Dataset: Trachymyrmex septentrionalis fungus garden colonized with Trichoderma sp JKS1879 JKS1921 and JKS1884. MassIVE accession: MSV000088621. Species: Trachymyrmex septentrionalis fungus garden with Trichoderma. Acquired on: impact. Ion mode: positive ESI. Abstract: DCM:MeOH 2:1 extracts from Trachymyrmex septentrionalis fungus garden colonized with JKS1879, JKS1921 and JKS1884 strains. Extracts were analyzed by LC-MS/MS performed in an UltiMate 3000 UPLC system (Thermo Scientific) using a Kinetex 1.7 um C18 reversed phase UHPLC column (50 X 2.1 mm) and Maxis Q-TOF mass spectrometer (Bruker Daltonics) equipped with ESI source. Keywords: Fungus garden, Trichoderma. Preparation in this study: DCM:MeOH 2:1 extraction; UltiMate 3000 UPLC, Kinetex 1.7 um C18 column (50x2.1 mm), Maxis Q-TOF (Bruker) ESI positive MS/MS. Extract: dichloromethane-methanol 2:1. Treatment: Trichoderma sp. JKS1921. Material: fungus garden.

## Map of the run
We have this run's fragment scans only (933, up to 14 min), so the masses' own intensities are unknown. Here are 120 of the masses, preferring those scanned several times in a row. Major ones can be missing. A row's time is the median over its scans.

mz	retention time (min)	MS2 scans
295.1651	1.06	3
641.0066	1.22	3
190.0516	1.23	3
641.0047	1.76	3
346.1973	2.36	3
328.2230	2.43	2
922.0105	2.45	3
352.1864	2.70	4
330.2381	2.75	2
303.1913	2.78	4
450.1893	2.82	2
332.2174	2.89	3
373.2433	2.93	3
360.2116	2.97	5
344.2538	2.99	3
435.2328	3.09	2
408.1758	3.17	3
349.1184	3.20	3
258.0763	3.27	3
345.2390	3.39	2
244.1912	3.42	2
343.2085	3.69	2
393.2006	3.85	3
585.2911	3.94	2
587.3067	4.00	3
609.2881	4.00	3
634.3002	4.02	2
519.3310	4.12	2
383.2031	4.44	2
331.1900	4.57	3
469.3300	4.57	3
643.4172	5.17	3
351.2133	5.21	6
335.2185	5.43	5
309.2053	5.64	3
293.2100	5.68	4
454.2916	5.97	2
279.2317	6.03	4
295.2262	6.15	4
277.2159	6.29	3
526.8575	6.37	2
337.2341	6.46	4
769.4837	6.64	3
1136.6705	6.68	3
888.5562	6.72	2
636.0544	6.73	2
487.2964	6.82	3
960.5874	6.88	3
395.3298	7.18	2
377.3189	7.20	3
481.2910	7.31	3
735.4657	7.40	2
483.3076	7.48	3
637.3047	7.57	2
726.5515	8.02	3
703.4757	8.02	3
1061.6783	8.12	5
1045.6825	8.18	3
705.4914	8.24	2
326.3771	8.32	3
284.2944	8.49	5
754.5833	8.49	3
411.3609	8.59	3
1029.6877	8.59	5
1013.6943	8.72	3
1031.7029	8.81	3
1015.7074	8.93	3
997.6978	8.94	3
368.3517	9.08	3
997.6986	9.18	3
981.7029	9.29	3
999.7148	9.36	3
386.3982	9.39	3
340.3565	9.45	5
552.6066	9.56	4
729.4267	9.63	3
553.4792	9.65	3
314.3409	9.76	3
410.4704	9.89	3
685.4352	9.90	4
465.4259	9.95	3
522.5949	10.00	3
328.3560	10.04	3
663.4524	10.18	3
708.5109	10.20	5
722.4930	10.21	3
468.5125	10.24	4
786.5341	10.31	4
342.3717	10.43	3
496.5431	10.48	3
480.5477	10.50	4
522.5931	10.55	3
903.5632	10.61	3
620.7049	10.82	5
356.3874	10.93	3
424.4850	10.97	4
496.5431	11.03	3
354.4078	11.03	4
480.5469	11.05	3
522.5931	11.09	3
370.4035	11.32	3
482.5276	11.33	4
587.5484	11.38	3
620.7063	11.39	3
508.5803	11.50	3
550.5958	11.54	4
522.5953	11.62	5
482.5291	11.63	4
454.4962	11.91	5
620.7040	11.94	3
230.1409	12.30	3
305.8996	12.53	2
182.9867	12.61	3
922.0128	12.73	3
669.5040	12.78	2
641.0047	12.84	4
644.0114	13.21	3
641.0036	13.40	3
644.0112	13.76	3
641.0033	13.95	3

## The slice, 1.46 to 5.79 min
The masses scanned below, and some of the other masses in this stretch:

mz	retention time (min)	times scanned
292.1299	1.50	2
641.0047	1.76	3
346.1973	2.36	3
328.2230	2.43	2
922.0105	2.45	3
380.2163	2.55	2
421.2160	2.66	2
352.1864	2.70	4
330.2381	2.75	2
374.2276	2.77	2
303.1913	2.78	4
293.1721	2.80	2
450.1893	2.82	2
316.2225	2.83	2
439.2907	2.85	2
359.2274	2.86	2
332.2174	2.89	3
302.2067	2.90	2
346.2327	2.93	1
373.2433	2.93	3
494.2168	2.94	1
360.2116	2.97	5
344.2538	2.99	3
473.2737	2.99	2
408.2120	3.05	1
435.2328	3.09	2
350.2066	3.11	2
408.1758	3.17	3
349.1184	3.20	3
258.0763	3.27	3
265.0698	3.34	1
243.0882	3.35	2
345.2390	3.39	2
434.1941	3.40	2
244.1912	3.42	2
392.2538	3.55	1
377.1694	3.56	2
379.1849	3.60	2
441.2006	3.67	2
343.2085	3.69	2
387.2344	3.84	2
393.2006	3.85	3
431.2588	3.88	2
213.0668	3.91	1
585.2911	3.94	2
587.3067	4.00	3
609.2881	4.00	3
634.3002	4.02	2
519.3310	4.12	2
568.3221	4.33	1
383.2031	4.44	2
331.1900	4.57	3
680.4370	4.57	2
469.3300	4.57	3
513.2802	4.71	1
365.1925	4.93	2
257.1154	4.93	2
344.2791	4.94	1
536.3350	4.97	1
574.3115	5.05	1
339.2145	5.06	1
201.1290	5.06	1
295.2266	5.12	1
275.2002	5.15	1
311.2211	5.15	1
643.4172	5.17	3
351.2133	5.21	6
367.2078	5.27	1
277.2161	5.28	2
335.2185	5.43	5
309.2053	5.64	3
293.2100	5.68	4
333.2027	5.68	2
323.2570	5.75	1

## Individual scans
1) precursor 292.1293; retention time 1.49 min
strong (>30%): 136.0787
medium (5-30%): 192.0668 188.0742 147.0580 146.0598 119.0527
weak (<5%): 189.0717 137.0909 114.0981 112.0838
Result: The ion is C14H18N3O4+. This scan alone may not settle the call. Some main peaks are unassigned, so the spectrum may be mixed.

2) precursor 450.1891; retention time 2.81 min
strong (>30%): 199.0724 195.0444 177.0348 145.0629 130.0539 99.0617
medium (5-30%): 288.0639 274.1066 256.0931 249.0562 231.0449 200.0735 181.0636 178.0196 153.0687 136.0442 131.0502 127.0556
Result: C18H32N3O8S+; most likely C18H31N3O8S as [M+H]+. No structure assigned. Estimated probability 0.99.
Peak formulas, by exact mass: 127.0556 = C10H7+; 130.0539 = C8H6N2+•; 131.0502 = C9H7O+; 136.0442 = C4H10NO2S+; 178.0196 = C8H6N2OS+•; 181.0636 = C11H7N3+•; 199.0724 = C8H11N2O4+; 249.0562 = C8H13N2O5S+

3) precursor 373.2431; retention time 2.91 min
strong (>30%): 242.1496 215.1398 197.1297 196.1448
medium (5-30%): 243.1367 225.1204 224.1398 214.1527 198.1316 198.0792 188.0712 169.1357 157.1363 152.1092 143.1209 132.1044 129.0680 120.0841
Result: C17H33N4O5+; most likely C17H32N4O5 as [M+H]+. No structure assigned. Estimated probability 0.83.
Peak formulas, by exact mass: 169.1357 = C9H17N2O+; 188.0712 = C11H10NO2+; 196.1448 = C10H18N3O+; 197.1297 = C10H17N2O2+; 198.0792 = C12H10N2O+•; 215.1398 = C10H19N2O3+; 224.1398 = C11H18N3O2+; 225.1204 = C6H17N4O5+; 242.1496 = C11H20N3O3+; 243.1367 = C11H19N2O4+

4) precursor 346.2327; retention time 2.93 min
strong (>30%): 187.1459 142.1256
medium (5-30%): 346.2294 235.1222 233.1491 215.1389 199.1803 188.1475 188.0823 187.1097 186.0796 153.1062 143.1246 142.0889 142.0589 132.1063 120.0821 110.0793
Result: Best ion formula, uncertain: C16H32N3O5+. Estimated probability 0.58.
Peak formulas, by exact mass: 120.0821 = C8H10N+; 186.0796 = C11H10N2O+•; 187.1097 = C8H15N2O3+; 187.1459 = C9H19N2O2+; 188.0823 = C10H10N3O+; 199.1803 = C11H23N2O+; 215.1389 = C10H19N2O3+; 233.1491 = C10H21N2O4+
Possible structures for C16H31N3O5 [M+H]+ (probability): Thr-Leu-Leu, CC(C)CC(NC(=O)C(CC(C)C)NC(=O)C(N)C(C)O)C(=O)O (14%); Thr-Ile-Ile, CCC(C)C(NC(=O)C(NC(=O)C(N)C(C)O)C(C)CC)C(=O)O (10%); Thr-Leu-Ile, CCC(C)C(NC(=O)C(CC(C)C)NC(=O)C(N)C(C)O)C(=O)O (9%); Thr-Ile-Leu, CCC(C)C(NC(=O)C(N)C(C)O)C(=O)NC(CC(C)C)C(=O)O (8%); none of these (59%)

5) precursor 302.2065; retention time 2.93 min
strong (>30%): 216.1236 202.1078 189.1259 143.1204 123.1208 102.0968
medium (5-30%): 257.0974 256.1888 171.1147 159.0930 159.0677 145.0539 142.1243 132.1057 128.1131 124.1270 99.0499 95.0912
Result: The ion is C14H28N3O4+. This scan alone may not settle the call.

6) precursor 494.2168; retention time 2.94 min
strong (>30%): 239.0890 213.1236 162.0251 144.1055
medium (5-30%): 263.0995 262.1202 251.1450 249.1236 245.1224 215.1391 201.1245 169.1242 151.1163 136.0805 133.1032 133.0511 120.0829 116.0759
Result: Best ion formula, uncertain: C20H36N3O9S+. This scan alone may not settle the call. Estimated probability 0.78.
Peak formulas, by exact mass: 133.0511 = C5H9O4+; 133.1032 = C10H13+; 136.0805 = C5H14NOS+; 162.0251 = C8H6N2S+•; 169.1242 = C10H17O2+; 201.1245 = C9H17N2O3+; 213.1236 = C10H17N2O3+; 215.1391 = C10H19N2O3+; 245.1224 = C12H21O3S+; 249.1236 = C13H17N2O3+; 262.1202 = C13H16N3O3+

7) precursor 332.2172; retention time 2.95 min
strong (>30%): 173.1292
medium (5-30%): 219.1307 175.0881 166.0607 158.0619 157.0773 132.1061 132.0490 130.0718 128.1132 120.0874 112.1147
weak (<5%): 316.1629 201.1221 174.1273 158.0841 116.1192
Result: C15H30N3O5+; most likely C15H29N3O5 as [M+H]+. No structure assigned. Estimated probability 0.80.
Peak formulas, by exact mass: 116.1192 = C5H14N3+; 157.0773 = C10H9N2+; 158.0619 = C10H8NO+; 173.1292 = C8H17N2O2+; 174.1273 = C12H16N+; 175.0881 = C10H11N2O+
Possible structures for C15H29N3O5 [M+H]+ (probability): Ser-Leu-Leu, CC(C)CC(NC(=O)C(CC(C)C)NC(=O)C(N)CO)C(=O)O (20%); Thr-Val-Leu, CC(C)CC(NC(=O)C(NC(=O)C(N)C(C)O)C(C)C)C(=O)O (14%); Ser-Ile-Ile, CCC(C)C(NC(=O)C(NC(=O)C(N)CO)C(C)CC)C(=O)O (9%); Ser-Ile-Leu, CCC(C)C(NC(=O)C(N)CO)C(=O)NC(CC(C)C)C(=O)O (5%); Ser-Leu-Ile, CCC(C)C(NC(=O)C(CC(C)C)NC(=O)C(N)CO)C(=O)O (5%); none of these (47%)

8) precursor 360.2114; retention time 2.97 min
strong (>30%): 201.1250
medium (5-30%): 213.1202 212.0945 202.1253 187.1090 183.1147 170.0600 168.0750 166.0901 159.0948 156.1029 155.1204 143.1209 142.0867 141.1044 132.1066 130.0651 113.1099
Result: C16H30N3O6+; most likely C16H29N3O6 as [M+H]+. No structure assigned. Estimated probability 0.71.
Peak formulas, by exact mass: 130.0651 = C9H8N+; 142.0867 = C7H12NO2+; 156.1029 = C8H14NO2+; 170.0600 = C11H8NO+; 183.1147 = C9H15N2O2+; 187.1090 = C8H15N2O3+; 201.1250 = C9H17N2O3+; 212.0945 = C10H14NO4+

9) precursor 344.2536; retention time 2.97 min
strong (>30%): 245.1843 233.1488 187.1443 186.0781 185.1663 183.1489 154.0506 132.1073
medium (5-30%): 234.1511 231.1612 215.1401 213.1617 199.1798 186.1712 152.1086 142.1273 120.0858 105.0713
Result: Best ion formula, uncertain: C17H34N3O4+. Estimated probability 0.85.
Peak formulas, by exact mass: 105.0713 = C8H9+; 152.1086 = C9H14NO+; 154.0506 = C7H8NO3+; 183.1489 = C10H19N2O+; 185.1663 = C10H21N2O+; 186.0781 = C8H12NO4+; 187.1443 = C9H19N2O2+; 213.1617 = C11H21N2O2+; 215.1401 = C10H19N2O3+; 231.1612 = C12H23O4+
Possible structures for C17H33N3O4 [M+H]+ (probability): Val-Ile-Leu, CCC(C)C(NC(=O)C(N)C(C)C)C(=O)NC(CC(C)C)C(=O)O (4%); Val-Ile-Ile, CCC(C)C(NC(=O)C(NC(=O)C(N)C(C)C)C(C)CC)C(=O)O (4%); Leu-Val-Ile, CCC(C)C(NC(=O)C(NC(=O)C(N)CC(C)C)C(C)C)C(=O)O (3%); Val-Leu-Ile, CCC(C)C(NC(=O)C(CC(C)C)NC(=O)C(N)C(C)C)C(=O)O (3%); none of these (86%)

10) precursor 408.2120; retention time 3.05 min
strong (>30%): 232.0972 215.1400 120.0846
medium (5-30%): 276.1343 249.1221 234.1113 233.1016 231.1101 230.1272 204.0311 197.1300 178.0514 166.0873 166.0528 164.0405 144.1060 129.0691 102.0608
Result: [M+H]+ of C20H29N3O6; probably CCC(C)C(NC(=O)CCC(N)C(=O)O)C(=O)NC(Cc1ccccc1)C(=O)O or a near isomer. Estimated probability 0.82.
Peak formulas, by exact mass: 166.0528 = C11H6N2+•; 166.0873 = C9H12NO2+; 178.0514 = C9H8NO3+; 197.1300 = C10H17N2O2+; 204.0311 = C10H6NO4+; 215.1400 = C10H19N2O3+; 232.0972 = C13H14NO3+; 276.1343 = C14H18N3O3+

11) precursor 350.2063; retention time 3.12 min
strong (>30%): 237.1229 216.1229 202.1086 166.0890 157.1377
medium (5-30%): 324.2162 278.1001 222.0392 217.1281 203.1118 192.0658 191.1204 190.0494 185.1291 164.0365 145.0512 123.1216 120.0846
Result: C18H28N3O4+; most likely C18H27N3O4 as [M+H]+. No structure assigned. This scan alone may not settle the call. Estimated probability 0.77.
Peak formulas, by exact mass: 145.0512 = C6H9O4+; 185.1291 = C9H17N2O2+; 190.0494 = C10H8NO3+; 191.1204 = C11H15N2O+; 192.0658 = C10H10NO3+; 202.1086 = C9H16NO4+; 216.1229 = C10H18NO4+; 237.1229 = C12H17N2O3+

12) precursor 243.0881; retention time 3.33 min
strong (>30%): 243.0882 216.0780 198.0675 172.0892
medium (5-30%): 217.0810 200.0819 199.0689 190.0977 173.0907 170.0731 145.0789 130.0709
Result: [M+H]+ of lumichrome (C12H10N4O2); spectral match. Oc1nc(O)nc2nc3cc(C)c(C)cc3nc12 No standard was run, so an isomer is possible.
Peak formulas, by exact mass: 170.0731 = C10H8N3+ loss of C2H3NO2; 172.0892 = C10H10N3+ loss of C2HNO2; 198.0675 = C11H8N3O+ loss of CH3NO; 200.0819 = C11H10N3O+ loss of HNCO; 216.0780 = C11H10N3O2+ loss of HCN; 243.0882 = C12H11N4O2+ (precursor)

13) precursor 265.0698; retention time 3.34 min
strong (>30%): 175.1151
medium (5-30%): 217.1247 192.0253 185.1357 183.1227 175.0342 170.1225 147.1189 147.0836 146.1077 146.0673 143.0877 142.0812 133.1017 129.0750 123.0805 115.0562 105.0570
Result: Appears at about the same time as scan 12, and together they fit one molecule, C12H10N4O2, as [M+H]+ there and [M+Na]+ here. So this ion is probably C12H10N4NaO2+.

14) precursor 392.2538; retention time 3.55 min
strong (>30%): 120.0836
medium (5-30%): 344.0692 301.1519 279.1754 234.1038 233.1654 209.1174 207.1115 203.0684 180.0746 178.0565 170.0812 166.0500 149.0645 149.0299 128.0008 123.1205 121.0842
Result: Best ion formula, uncertain: C21H34N3O4+. Some main peaks are unassigned, so the spectrum may be mixed.

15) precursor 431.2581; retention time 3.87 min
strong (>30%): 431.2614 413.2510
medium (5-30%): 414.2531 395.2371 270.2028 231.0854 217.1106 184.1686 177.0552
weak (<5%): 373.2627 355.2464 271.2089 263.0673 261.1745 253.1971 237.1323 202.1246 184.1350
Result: C20H40NaO8+; most likely C20H40O8 as [M+Na]+. No structure assigned. This scan alone may not settle the call. Estimated probability 0.77.
Peak formulas, by exact mass: 177.0552 = C10H9O3+; 231.0854 = C8H16NaO6+; 271.2089 = C19H27O+; 355.2464 = C18H36NaO5+ loss of C2H4O3; 373.2627 = C20H37O6+; 413.2510 = C20H38NaO7+ loss of H2O; 431.2614 = C20H40NaO8+ (precursor)

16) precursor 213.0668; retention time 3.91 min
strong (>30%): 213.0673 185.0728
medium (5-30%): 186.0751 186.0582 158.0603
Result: [M+H]+ of C12H8N2O2, probably 2-Amino-3H-phenoxazin-3-one, Nc1cc2nc3ccccc3oc-2cc1=O. This scan alone may not settle the call. Estimated probability 0.84.
Peak formulas, by exact mass: 158.0603 = C10H8NO+ loss of C2HNO; 185.0728 = C11H9N2O+ loss of CO; 213.0673 = C12H9N2O2+ (precursor)
Possible structures for C12H8N2O2 [M+H]+ (probability): 2-Amino-3H-phenoxazin-3-one, Nc1cc2nc3ccccc3oc-2cc1=O (84%); none of these (16%)

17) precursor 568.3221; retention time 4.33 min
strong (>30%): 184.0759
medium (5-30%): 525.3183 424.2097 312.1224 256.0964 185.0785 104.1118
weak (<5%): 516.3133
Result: C26H51NO10P+; most likely C26H50NO10P as [M+H]+. No structure assigned. This scan alone may not settle the call. Estimated probability 0.75.
Peak formulas, by exact mass: 184.0759 = C12H10NO+; 424.2097 = C18H35NO8P+; 525.3183 = C25H50O9P+ loss of HNCO

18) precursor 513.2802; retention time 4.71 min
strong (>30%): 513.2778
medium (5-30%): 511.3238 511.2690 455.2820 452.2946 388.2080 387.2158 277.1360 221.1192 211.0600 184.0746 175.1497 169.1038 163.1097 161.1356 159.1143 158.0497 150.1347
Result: No confident formula. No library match.

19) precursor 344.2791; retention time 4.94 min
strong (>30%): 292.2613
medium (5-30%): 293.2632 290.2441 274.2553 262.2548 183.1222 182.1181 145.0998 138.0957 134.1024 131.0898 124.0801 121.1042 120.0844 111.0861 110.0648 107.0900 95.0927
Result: Best ion formula, uncertain: C19H38NO4+. This scan alone may not settle the call. Some main peaks are unassigned, so the spectrum may be mixed.

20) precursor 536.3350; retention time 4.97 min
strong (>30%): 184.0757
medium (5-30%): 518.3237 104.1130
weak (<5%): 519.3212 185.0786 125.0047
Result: C26H51NO8P+; most likely C26H50NO8P as [M+H]+. No structure assigned. Estimated probability 0.80.
Peak formulas, by exact mass: 518.3237 = C26H49NO7P+ loss of H2O

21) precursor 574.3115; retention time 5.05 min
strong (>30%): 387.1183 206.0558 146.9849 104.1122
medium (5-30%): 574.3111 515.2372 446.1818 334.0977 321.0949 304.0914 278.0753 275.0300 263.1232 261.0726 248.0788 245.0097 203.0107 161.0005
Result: A weak lead: LPC 18:2;O2, C26H50NO9P, [M+Na]+. Estimated probability 0.52.
Peak formulas, by exact mass: 146.9849 = C4H4O4P+; 206.0558 = C5H14NNaO4P+; 275.0300 = C8H13NaO7P+; 387.1183 = C15H25NaO8P+; 515.2372 = C23H41NaO9P+ loss of C3H9N; 574.3111 = C26H50NNaO9P+ (precursor)

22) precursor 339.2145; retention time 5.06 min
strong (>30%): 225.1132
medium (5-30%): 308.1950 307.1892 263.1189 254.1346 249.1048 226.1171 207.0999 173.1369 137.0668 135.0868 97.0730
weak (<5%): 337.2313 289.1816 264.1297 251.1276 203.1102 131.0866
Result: Best ion formula, uncertain: C19H31O5+. This scan alone may not settle the call. Estimated probability 0.71.
Peak formulas, by exact mass: 131.0866 = C10H11+; 225.1132 = C12H17O4+; 251.1276 = C14H19O4+ loss of C5H12O; 289.1816 = C18H25O3+
Possible structures for C19H30O5 [M+H]+ (probability): COc1c(C)c(CC=C(C)CCCCO)c(OC)c(OC)c1OC (12%); none of these (88%)

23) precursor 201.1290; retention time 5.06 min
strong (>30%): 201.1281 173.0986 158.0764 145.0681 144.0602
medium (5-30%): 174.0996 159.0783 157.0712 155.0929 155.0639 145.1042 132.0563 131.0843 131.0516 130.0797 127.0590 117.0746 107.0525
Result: Neutral losses: C2H4 to 173.0986, C4H8 to 145.0681. No confident formula. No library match.

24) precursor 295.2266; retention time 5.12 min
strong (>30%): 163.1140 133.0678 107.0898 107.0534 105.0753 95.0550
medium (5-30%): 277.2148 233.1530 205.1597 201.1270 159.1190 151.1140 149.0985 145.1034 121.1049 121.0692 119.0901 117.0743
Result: The ion is C18H31O3+. This scan alone may not settle the call. Some main peaks are unassigned, so the spectrum may be mixed.

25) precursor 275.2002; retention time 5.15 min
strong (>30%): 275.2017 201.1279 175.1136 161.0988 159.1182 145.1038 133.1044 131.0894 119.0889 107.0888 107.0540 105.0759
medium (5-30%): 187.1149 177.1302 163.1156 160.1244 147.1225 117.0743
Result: Best ion formula, uncertain: C18H27O2+. This ion alone may not settle the call. Some main peaks are unassigned, so the spectrum may be mixed.

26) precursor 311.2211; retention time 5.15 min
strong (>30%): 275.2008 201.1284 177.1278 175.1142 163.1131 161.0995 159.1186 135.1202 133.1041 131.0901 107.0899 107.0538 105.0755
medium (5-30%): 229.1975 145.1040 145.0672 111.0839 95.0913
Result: Best ion formula, uncertain: C18H31O4+. This ion alone may not settle the call. Some main peaks are unassigned, so the spectrum may be mixed.

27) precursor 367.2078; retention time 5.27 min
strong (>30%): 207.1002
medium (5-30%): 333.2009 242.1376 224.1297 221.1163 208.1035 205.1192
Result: A weak lead: FA 18:2;O4, C18H32O6, [M+Na]+. This scan alone may not settle the call. Estimated probability 0.50.
Peak formulas, by exact mass: 207.1002 = C10H16NaO3+; 221.1163 = C11H18NaO3+

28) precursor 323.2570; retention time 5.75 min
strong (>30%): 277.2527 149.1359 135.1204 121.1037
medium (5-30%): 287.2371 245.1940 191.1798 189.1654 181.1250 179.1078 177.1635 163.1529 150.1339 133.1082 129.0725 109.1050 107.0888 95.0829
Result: Neutral losses: 2 H2O to 287.2371, CH2O2 to 277.2527. No confident formula. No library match.

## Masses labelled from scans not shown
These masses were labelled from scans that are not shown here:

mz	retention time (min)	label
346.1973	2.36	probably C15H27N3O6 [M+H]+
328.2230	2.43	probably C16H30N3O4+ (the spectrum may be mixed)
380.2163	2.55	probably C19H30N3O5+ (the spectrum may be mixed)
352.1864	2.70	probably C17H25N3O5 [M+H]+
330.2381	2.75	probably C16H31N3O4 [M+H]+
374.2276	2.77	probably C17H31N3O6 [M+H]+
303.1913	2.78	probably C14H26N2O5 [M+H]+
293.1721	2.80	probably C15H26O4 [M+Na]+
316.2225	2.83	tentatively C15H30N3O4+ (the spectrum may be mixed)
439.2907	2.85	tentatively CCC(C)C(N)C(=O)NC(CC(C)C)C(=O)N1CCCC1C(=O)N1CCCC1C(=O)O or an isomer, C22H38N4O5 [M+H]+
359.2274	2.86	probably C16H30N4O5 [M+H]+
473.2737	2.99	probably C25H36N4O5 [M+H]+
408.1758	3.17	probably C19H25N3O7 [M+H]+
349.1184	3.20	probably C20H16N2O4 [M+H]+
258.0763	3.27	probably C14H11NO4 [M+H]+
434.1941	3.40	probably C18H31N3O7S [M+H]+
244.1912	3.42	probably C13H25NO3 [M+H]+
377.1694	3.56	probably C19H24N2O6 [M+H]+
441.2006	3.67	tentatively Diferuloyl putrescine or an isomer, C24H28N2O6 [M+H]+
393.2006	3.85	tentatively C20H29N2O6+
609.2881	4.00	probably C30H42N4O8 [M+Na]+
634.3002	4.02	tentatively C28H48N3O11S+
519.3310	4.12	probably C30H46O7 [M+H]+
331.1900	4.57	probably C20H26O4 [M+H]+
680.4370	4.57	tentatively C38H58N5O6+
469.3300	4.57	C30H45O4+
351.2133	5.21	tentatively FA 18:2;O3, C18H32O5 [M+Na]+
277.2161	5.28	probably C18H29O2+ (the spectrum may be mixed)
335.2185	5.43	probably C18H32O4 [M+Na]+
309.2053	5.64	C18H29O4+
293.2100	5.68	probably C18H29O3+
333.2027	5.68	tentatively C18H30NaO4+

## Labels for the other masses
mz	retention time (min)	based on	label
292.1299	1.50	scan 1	probably C14H18N3O4+ (the spectrum may be mixed)
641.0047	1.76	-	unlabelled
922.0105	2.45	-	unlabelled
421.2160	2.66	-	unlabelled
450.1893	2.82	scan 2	probably C18H31N3O8S [M+H]+
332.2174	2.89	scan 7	probably C15H29N3O5 [M+H]+
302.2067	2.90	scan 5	probably C14H28N3O4+
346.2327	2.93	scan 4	tentatively C16H32N3O5+
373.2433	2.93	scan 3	probably C17H32N4O5 [M+H]+
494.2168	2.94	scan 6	tentatively C20H36N3O9S+
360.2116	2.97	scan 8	probably C16H29N3O6 [M+H]+
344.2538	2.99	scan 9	tentatively C17H34N3O4+
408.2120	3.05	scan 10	likely CCC(C)C(NC(=O)CCC(N)C(=O)O)C(=O)NC(Cc1ccccc1)C(=O)O or an isomer, C20H29N3O6 [M+H]+
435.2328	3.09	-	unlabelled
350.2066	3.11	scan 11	probably C18H27N3O4 [M+H]+
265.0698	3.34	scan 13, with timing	probably [M+Na]+ of the molecule that gives 243.0882 (putatively lumichrome)
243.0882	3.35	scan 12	putatively lumichrome, C12H10N4O2 [M+H]+
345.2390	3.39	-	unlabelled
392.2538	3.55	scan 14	tentatively C21H34N3O4+ (the spectrum may be mixed)
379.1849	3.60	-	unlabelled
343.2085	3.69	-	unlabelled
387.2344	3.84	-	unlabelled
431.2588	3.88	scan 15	probably C20H40O8 [M+Na]+
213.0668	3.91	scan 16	likely 2-Amino-3H-phenoxazin-3-one, C12H8N2O2 [M+H]+
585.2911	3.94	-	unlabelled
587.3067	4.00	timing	probably [M+H]+ of the molecule that gives 609.2881 (C30H42N4O8)
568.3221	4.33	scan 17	probably C26H50NO10P [M+H]+
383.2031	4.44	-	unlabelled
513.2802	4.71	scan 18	unlabelled
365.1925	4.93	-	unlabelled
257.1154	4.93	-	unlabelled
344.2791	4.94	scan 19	tentatively C19H38NO4+ (the spectrum may be mixed)
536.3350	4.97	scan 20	probably C26H50NO8P [M+H]+
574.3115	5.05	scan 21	tentatively LPC 18:2;O2, C26H50NO9P [M+Na]+
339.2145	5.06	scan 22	tentatively C19H31O5+
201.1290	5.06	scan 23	unlabelled
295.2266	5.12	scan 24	probably C18H31O3+ (the spectrum may be mixed)
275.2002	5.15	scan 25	tentatively C18H27O2+ (the spectrum may be mixed)
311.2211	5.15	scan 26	tentatively C18H31O4+ (the spectrum may be mixed)
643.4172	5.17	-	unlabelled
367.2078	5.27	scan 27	tentatively FA 18:2;O4, C18H32O6 [M+Na]+
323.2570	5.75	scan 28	unlabelled

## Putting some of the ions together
- At 3.35 min, 2 masses probably come from one molecule, putatively lumichrome (C12H10N4O2): 243.0882 [M+H]+ and 265.0698 [M+Na]+.
- At 4.00 min, 2 masses probably come from one molecule, C30H42N4O8: 609.2881 [M+Na]+ and 587.3067 [M+H]+.